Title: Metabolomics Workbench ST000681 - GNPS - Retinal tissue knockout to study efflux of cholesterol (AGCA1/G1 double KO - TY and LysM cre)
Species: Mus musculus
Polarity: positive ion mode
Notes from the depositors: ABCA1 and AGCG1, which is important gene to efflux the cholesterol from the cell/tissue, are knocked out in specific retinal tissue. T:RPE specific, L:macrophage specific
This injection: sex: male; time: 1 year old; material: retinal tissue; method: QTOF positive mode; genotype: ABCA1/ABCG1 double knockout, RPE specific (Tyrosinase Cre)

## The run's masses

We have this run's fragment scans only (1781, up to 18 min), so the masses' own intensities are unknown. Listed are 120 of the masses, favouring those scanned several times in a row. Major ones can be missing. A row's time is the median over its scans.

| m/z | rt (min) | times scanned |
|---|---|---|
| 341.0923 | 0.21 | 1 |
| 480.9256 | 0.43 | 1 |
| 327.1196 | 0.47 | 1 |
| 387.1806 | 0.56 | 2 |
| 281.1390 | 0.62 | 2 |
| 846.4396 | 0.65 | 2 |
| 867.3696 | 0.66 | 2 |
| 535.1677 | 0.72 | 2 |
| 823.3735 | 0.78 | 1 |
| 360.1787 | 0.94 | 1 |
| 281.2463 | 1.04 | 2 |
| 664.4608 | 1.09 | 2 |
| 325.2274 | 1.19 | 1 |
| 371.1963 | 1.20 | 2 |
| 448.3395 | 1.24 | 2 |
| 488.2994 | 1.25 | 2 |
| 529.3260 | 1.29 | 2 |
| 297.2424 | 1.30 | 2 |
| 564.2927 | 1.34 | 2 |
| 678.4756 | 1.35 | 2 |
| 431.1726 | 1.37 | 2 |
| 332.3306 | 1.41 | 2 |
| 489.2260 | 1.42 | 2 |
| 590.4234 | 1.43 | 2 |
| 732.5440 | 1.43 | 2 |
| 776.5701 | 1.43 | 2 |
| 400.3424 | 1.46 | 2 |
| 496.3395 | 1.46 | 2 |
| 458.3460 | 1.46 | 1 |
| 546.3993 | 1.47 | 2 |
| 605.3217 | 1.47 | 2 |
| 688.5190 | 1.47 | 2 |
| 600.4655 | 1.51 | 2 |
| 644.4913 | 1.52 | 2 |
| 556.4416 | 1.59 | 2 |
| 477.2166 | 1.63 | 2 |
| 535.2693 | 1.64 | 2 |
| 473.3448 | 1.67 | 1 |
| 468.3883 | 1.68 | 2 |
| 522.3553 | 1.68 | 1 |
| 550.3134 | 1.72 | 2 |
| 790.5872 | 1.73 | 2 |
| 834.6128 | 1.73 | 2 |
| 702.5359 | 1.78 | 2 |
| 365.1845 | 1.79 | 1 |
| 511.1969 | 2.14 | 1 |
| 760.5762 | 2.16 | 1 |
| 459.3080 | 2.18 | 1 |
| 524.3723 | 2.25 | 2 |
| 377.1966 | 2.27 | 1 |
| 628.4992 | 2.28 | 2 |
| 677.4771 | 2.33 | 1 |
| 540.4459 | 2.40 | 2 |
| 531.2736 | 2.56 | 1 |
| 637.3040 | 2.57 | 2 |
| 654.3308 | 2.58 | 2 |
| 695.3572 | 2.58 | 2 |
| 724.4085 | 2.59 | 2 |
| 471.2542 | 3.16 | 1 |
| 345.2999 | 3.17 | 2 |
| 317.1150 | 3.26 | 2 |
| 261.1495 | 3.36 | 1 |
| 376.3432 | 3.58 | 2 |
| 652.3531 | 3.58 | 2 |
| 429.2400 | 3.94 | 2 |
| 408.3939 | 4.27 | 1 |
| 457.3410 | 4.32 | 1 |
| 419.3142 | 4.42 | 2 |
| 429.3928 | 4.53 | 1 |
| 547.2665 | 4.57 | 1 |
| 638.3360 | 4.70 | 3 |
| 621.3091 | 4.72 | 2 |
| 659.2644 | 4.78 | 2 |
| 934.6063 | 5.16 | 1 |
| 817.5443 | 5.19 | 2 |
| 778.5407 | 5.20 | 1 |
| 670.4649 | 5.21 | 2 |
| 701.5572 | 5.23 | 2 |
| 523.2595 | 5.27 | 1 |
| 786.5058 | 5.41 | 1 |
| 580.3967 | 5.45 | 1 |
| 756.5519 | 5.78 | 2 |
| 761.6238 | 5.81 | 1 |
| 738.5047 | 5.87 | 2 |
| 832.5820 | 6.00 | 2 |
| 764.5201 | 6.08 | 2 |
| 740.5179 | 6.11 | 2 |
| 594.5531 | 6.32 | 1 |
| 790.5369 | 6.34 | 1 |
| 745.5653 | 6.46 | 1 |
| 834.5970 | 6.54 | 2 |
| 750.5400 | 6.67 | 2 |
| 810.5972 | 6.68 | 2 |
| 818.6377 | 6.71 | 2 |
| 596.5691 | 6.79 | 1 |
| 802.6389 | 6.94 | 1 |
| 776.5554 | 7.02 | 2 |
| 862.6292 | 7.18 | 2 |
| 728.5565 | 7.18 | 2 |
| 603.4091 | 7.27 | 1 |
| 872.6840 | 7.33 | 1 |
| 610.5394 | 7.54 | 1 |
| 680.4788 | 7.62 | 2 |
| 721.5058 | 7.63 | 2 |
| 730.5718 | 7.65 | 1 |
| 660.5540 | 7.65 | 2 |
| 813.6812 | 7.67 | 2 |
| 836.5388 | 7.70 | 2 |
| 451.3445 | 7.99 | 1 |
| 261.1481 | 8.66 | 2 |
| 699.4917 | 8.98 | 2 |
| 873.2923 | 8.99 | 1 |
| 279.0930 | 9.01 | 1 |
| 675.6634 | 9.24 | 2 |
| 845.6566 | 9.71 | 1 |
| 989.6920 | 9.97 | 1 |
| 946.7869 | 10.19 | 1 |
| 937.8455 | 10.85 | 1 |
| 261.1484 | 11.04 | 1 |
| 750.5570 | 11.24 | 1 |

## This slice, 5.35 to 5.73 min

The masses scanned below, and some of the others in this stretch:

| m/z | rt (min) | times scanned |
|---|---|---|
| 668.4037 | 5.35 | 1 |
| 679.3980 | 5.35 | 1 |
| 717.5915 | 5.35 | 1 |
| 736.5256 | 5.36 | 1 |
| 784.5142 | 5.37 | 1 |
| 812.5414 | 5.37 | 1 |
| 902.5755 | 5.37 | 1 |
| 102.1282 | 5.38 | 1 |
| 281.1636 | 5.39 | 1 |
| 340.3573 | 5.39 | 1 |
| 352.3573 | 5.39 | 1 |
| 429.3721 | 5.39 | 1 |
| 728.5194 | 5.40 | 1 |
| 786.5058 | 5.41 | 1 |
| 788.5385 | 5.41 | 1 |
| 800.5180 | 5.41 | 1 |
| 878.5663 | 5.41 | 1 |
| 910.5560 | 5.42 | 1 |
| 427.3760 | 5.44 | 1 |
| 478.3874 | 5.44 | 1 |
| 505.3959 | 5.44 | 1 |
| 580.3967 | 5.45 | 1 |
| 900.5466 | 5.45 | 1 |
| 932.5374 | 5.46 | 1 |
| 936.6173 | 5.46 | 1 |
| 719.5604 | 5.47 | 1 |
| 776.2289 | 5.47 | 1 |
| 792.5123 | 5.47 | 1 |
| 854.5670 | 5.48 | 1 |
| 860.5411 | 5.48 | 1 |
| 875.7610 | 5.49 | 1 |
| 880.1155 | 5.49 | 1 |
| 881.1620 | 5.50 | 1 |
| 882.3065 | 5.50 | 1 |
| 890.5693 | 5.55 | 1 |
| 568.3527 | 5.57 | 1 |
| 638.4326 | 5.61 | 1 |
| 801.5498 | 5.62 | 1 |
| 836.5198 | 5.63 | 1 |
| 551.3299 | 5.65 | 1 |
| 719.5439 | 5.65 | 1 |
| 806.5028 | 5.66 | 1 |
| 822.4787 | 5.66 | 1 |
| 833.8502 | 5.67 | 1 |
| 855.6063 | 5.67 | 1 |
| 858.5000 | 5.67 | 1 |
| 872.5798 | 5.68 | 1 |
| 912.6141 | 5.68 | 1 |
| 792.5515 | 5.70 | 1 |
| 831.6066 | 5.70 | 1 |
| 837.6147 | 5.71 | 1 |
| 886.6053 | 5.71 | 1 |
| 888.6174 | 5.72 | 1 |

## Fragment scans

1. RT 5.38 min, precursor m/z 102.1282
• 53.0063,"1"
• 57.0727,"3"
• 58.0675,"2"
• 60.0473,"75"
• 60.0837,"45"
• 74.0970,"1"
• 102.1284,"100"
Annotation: Tentative composition C6H16N+.

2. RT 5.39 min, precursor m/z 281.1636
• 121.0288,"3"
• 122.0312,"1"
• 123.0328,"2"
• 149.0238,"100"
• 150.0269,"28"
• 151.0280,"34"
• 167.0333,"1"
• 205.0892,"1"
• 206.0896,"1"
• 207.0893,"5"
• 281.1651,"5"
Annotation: Tentative composition C16H23O4+. What was isolated is the M+2 isotope of that ion. Confidence 0.72.

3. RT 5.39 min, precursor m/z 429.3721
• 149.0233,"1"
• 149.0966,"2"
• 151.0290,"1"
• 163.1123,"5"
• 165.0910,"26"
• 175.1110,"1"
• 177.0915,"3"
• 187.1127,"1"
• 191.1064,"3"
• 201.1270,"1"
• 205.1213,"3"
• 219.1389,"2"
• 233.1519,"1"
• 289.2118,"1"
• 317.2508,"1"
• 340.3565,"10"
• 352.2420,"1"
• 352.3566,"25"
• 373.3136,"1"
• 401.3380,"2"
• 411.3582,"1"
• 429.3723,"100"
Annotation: Tentative composition C29H49O2+. Confidence 0.59.
Annotated peaks:
- m/z 149.0966 C10H13O+
- m/z 163.1123 C11H15O+
- m/z 165.0910 C10H13O2+
- m/z 175.1110 C12H15O+
- m/z 177.0915 C11H13O2+
- m/z 191.1064 C12H15O2+
- m/z 205.1213 C13H17O2+
- m/z 219.1389 C14H19O2+
- m/z 429.3723 C29H49O2+ (precursor)

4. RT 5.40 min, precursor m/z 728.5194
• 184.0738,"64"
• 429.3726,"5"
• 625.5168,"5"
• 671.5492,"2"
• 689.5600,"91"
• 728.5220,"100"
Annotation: phosphatidylcholine; PC 32:3; C40H74NO8P; [M+H]+.
Annotated peaks:
- m/z 184.0738 C5H15NO4P+
- m/z 429.3726 C29H49O2+
- m/z 728.5220 C40H75NO8P+ (precursor)

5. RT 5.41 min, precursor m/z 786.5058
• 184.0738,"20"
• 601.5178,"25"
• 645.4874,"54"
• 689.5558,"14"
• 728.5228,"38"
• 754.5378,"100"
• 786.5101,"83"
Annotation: Tentative composition C42H75NO10P+. What was isolated is the M+2 isotope of that ion. Confidence 0.61.

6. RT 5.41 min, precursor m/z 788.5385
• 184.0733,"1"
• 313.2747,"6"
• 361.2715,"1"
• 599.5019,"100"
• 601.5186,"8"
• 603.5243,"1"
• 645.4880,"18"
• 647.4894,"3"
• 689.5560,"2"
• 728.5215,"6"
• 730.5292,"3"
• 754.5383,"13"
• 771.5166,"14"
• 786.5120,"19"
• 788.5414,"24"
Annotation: phosphatidylglycerol (or its isomer BMP); PG 36:4; C42H75O10P; [M+NH4]+. Sum composition; the individual chains are not resolved.
Annotated peaks:
- m/z 313.2747 C19H37O3+
- m/z 599.5019 C39H67O4+
- m/z 601.5186 C39H69O4+
- m/z 645.4880 C36H70O7P+
- m/z 728.5215 C40H75NO8P+ (loss of C2H4O2)
- m/z 771.5166 C42H76O10P+ (loss of NH3)
- m/z 788.5414 C42H79NO10P+ (precursor)

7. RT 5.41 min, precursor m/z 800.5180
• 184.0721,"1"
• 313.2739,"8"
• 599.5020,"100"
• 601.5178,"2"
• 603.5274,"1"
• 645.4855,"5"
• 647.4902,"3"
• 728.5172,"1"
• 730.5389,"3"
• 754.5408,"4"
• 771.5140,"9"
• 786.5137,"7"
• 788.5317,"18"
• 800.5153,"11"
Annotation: A weak lead: PC 36:6, C44H76NO8P, [M+Na]+. This ion alone may not settle the call. Confidence 0.69.
Annotated peaks:
- m/z 313.2739 C19H37O3+
- m/z 800.5153 C44H76NNaO8P+ (precursor)

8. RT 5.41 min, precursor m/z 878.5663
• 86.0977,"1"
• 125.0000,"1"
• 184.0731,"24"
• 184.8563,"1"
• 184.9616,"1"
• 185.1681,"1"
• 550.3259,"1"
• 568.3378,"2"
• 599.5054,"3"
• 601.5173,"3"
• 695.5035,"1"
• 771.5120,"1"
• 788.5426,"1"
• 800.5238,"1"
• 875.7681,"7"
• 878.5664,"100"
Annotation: PC 44:12, C52H80NO8P, [M+H]+; phosphatidylcholine by its class-specific fragments.
Annotated peaks:
- m/z 125.0000 C2H6O4P+
- m/z 184.0731 C5H15NO4P+
- m/z 568.3378 C30H51NO7P+
- m/z 599.5054 C39H67O4+
- m/z 601.5173 C39H69O4+
- m/z 800.5238 C46H75NO8P+ (loss of C6H6)
- m/z 878.5664 C52H81NO8P+ (precursor)

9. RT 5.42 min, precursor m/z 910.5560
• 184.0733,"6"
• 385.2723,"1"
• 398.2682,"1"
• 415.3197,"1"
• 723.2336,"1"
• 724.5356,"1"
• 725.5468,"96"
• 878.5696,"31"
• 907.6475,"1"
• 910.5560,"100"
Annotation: Lipid: PS 46:11 (C52H80NO10P, [M+H]+).

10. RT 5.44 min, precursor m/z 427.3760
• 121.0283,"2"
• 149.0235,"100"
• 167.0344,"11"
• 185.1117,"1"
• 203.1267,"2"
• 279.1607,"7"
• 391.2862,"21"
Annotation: Tentative composition C26H51O4+. This scan alone may not settle the call.

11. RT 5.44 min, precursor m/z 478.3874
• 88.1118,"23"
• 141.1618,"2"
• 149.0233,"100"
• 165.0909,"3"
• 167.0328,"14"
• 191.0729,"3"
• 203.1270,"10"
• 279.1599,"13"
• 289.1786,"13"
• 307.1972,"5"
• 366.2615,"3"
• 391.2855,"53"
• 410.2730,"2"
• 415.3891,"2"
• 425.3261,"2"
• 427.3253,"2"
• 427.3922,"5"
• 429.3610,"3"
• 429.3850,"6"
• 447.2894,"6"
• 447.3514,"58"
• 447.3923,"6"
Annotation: Tentative composition C29H52NO4+. This scan alone may not settle the call. Confidence 0.78.
Annotated peaks:
- m/z 88.1118 C5H14N+
- m/z 149.0233 C8H5O3+
- m/z 203.1270 C10H19O4+
- m/z 279.1599 C16H23O4+
- m/z 391.2855 C24H39O4+ (loss of C5H13N)
- m/z 447.3514 C28H47O4+ (loss of CH5N)

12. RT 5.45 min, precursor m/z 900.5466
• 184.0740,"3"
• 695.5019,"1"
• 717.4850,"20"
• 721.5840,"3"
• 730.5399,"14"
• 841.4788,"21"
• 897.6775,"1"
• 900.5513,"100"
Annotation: Elutes with scan 8, and together they fit one molecule, C52H80NO8P, as [M+H]+ there and [M+Na]+ here. Probably PC 44:12, C52H80NO8P, as [M+Na]+. This scan alone may not settle the call. Confidence 0.77.
Annotated peaks:
- m/z 841.4788 C49H71NaO8P+ (loss of C3H9N)
- m/z 900.5513 C52H80NNaO8P+ (precursor)

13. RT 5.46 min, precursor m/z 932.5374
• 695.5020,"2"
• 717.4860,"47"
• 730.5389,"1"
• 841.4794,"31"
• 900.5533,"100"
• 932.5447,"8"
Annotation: Appears at about the same time as scan 9, and the two masses fit one molecule, C52H80NO10P, as [M+H]+ there and [M+Na]+ here. That would make the ion C52H80NNaO10P+.

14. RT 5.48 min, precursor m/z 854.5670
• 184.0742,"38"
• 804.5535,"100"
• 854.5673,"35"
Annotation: Tentative composition C50H81NO8P+. Confidence 0.81.
Annotated peaks:
- m/z 184.0742 C5H15NO4P+
- m/z 804.5535 C46H79NO8P+ (loss of C4H2)
- m/z 854.5673 C50H81NO8P+ (precursor)

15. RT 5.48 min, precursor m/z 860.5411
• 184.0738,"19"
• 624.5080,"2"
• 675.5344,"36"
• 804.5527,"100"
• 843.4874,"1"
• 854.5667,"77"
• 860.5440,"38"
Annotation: Lipid: PS 42:8 (C48H78NO10P, [M+H]+).
Annotated peaks:
- m/z 804.5527 C46H79NO8P+ (loss of C2O2)
- m/z 860.5440 C48H79NO10P+ (precursor)

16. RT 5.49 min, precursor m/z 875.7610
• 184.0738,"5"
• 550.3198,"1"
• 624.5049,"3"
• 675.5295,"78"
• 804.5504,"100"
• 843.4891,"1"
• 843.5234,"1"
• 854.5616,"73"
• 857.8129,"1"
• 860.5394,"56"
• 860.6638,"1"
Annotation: Tentative composition C50H104N2O7P+. Some main peaks are unassigned, so the spectrum may be mixed.

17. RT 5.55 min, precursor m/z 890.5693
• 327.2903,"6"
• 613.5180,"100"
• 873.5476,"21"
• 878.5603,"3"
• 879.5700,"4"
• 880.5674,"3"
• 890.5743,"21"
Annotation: PI 37:4, C46H81O13P, [M+NH4]+; phosphatidylinositol by its class-specific fragments.
Annotated peaks:
- m/z 327.2903 C20H39O3+
- m/z 613.5180 C40H69O4+
- m/z 873.5476 C46H82O13P+ (loss of NH3)
- m/z 890.5743 C46H85NO13P+ (precursor)

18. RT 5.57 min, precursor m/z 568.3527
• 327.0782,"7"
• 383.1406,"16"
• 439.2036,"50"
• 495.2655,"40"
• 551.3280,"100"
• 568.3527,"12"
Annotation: C34H51NO4P+; most likely C34H47O4P as [M+NH4]+. No structure assigned. Confidence 0.90.
Annotated peaks:
- m/z 327.0782 C18H16O4P+
- m/z 383.1406 C22H24O4P+
- m/z 439.2036 C26H32O4P+
- m/z 495.2655 C30H40O4P+ (loss of C4H11N)
- m/z 551.3280 C34H48O4P+ (loss of NH3)
- m/z 568.3527 C34H51NO4P+ (precursor)
Possible structures for C34H47O4P [M+NH4]+ (probability):
- bis(2,4-ditert-butylphenyl) phenyl phosphate, CC(C)(C)c1ccc(OP(=O)(Oc2ccccc2)Oc2ccc(C(C)(C)C)cc2C(C)(C)C)c(C(C)(C)C)c1 (0.22)
- CC(C)(C)c1ccc(OP(=O)(Oc2ccc(C(C)(C)C)cc2)Oc2ccc(C(C)(C)C)cc2C(C)(C)C)cc1 (in silico) (0.12)
- not listed (0.66)

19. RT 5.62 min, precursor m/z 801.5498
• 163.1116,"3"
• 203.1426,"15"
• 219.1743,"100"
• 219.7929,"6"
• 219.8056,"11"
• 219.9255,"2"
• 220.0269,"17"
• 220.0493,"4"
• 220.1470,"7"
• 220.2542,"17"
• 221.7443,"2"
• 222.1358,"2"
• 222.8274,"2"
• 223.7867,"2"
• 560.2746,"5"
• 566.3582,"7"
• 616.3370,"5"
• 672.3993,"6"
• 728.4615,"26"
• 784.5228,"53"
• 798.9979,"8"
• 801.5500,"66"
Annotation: [M+NH4]+ of C48H69N3O6; best candidate, uncertain: Irganox 3114, CC(C)(C)c1cc(Cn2c(=O)n(Cc3cc(C(C)(C)C)c(O)c(C(C)(C)C)c3)c(=O)n(Cc3cc(C(C)(C)C)c(O)c(C(C)(C)C)c3)c2=O)cc(C(C)(C)C)c1O. Confidence 0.65. Likely class: Benzene and substituted derivatives.
Annotated peaks:
- m/z 203.1426 C14H19O+
- m/z 219.1743 C15H23O+
- m/z 560.2746 C32H38N3O6+
- m/z 566.3582 C33H48N3O5+
- m/z 616.3370 C36H46N3O6+
- m/z 672.3993 C40H54N3O6+
- m/z 728.4615 C44H62N3O6+ (loss of C4H11N)
- m/z 784.5228 C48H70N3O6+ (loss of NH3)
- m/z 801.5500 C48H73N4O6+ (precursor)
Possible structures for C48H69N3O6 [M+NH4]+ (probability):
- Irganox 3114, CC(C)(C)c1cc(Cn2c(=O)n(Cc3cc(C(C)(C)C)c(O)c(C(C)(C)C)c3)c(=O)n(Cc3cc(C(C)(C)C)c(O)c(C(C)(C)C)c3)c2=O)cc(C(C)(C)C)c1O (0.65)
- not listed (0.35)

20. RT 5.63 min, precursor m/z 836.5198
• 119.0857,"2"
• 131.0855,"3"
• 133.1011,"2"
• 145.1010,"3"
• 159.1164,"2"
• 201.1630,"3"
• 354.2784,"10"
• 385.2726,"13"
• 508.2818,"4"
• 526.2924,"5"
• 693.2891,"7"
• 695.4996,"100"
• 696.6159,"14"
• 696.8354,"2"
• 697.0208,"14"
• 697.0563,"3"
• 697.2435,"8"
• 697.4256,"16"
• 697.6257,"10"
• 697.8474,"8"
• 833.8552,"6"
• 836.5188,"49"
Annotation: phosphatidylethanolamine; PE 44:12; C49H74NO8P; [M+H]+.
Annotated peaks:
- m/z 508.2818 C27H43NO6P+
- m/z 697.4256 C41H62O7P+
- m/z 836.5188 C49H75NO8P+ (precursor)

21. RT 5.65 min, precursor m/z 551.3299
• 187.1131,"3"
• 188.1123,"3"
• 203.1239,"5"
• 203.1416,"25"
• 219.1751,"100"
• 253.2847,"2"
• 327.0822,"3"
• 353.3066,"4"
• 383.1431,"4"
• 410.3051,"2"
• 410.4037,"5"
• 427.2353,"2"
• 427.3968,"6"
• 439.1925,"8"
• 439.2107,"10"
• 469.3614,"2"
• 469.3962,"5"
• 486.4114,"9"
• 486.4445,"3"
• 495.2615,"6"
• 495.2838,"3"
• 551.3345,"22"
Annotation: Elutes with scan 18, and the two masses fit one molecule, C34H47O4P, as [M+NH4]+ there and [M+H]+ here. That would make the ion C34H48O4P+.
Annotated peaks:
- m/z 219.1751 C15H23O+
- m/z 551.3345 C34H48O4P+ (precursor)
Possible structures for C34H47O4P [M+H]+ (probability):
- bis(2,4-ditert-butylphenyl) phenyl phosphate, CC(C)(C)c1ccc(OP(=O)(Oc2ccccc2)Oc2ccc(C(C)(C)C)cc2C(C)(C)C)c(C(C)(C)C)c1 (0.44)
- not listed (0.56)

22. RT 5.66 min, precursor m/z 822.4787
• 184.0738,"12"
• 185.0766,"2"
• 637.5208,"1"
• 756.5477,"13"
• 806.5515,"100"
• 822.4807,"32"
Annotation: Appears at about the same time as scan 19, and the two masses fit one molecule, C48H69N3O6, as [M+NH4]+ there and [M+K]+ here. The ion is then C48H69KN3O6+.

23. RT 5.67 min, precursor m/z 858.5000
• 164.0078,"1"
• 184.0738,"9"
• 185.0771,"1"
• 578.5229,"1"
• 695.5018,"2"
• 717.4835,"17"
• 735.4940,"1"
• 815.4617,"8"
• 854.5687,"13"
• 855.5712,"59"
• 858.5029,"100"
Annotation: Elutes with scan 20, and the two masses fit one molecule, C49H74NO8P, as [M+H]+ there and [M+Na]+ here. The ion is then C49H74NNaO8P+.

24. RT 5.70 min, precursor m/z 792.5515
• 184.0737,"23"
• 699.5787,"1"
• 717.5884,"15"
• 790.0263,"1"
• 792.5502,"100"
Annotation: C45H79NO8P+; most likely C45H78NO8P as [M+H]+. No structure assigned. Confidence 0.81.
Annotated peaks:
- m/z 184.0737 C5H15NO4P+
- m/z 792.5502 C45H79NO8P+ (precursor)

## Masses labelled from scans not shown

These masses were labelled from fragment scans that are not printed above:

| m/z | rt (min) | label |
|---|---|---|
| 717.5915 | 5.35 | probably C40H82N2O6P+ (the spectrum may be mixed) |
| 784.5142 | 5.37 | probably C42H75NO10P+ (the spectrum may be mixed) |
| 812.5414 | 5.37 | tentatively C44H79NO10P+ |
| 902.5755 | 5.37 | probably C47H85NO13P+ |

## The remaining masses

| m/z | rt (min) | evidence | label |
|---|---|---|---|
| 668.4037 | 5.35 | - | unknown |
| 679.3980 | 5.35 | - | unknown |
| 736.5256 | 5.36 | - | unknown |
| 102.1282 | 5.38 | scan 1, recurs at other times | tentatively C6H16N+ (perhaps background, or a peak's tail) |
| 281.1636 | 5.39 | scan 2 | perhaps an isotope peak of C16H23O4+ |
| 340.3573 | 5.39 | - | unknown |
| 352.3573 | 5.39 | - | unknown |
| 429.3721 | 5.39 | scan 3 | tentatively C29H49O2+ |
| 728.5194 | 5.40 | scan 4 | PC 32:3, C40H74NO8P [M+H]+ |
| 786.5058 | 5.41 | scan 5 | perhaps an isotope peak of C42H75NO10P+ |
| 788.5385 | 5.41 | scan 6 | PG 36:4 or its isomer BMP, C42H75O10P [M+NH4]+ |
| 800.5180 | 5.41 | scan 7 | tentatively PC 36:6, C44H76NO8P [M+Na]+ |
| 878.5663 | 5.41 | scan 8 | PC 44:12, C52H80NO8P [M+H]+ |
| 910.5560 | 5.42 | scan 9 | PS 46:11, C52H80NO10P [M+H]+ |
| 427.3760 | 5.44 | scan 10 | tentatively C26H51O4+ |
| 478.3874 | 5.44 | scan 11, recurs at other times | tentatively C29H52NO4+ (perhaps background, or a peak's tail) |
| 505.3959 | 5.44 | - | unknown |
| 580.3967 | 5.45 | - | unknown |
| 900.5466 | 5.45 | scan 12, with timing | probably [M+Na]+ of the molecule that gives 878.5663 (PC 44:12) |
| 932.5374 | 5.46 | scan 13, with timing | probably [M+Na]+ of the molecule that gives 910.5560 (PS 46:11) |
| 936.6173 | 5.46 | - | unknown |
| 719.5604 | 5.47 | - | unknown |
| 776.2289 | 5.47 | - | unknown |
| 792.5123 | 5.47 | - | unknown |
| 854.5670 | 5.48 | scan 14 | tentatively C50H81NO8P+ |
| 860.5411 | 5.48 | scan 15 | PS 42:8, C48H78NO10P [M+H]+ |
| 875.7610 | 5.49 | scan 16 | tentatively C50H104N2O7P+ (the spectrum may be mixed) |
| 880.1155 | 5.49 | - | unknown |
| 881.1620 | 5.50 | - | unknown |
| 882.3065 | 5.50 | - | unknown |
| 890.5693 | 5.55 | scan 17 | PI 37:4, C46H81O13P [M+NH4]+ |
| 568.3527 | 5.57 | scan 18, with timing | probably [M+NH4]+ of the molecule that gives 551.3299 (C34H47O4P) |
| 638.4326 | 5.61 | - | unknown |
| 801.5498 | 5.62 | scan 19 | tentatively Irganox 3114, C48H69N3O6 [M+NH4]+, usually a lab contaminant |
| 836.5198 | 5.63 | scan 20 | PE 44:12, C49H74NO8P [M+H]+ |
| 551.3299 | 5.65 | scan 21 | probably C34H47O4P [M+H]+ |
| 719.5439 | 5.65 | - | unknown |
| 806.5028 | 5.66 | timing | probably [M+Na]+ of the molecule that gives 801.5498 (tentatively Irganox 3114), usually a lab contaminant |
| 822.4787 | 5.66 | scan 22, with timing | probably [M+K]+ of the molecule that gives 801.5498 (tentatively Irganox 3114), usually a lab contaminant |
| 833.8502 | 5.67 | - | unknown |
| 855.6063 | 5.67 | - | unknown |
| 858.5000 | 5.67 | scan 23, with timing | probably [M+Na]+ of the molecule that gives 836.5198 (PE 44:12) |
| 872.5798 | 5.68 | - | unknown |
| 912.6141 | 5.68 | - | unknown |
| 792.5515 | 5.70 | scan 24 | probably C45H78NO8P [M+H]+ |
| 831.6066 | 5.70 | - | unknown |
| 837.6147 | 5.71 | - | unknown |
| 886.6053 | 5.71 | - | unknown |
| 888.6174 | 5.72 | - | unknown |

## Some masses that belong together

- At 5.41 min, 2 masses probably come from one molecule, PC 44:12 (C52H80NO8P): 878.5663 [M+H]+ and 900.5466 [M+Na]+.
- At 5.42 min, 2 masses probably come from one molecule, PS 46:11 (C52H80NO10P): 910.5560 [M+H]+ and 932.5374 [M+Na]+.
- At 5.62 min, 3 masses probably come from one molecule, tentatively Irganox 3114 (C48H69N3O6), usually a lab contaminant: 801.5498 [M+NH4]+, 806.5028 [M+Na]+ and 822.4787 [M+K]+.
- At 5.63 min, 2 masses probably come from one molecule, PE 44:12 (C49H74NO8P): 836.5198 [M+H]+ and 858.5000 [M+Na]+.
- At 5.65 min, 2 masses probably come from one molecule, C34H47O4P: 551.3299 [M+H]+ and 568.3527 [M+NH4]+.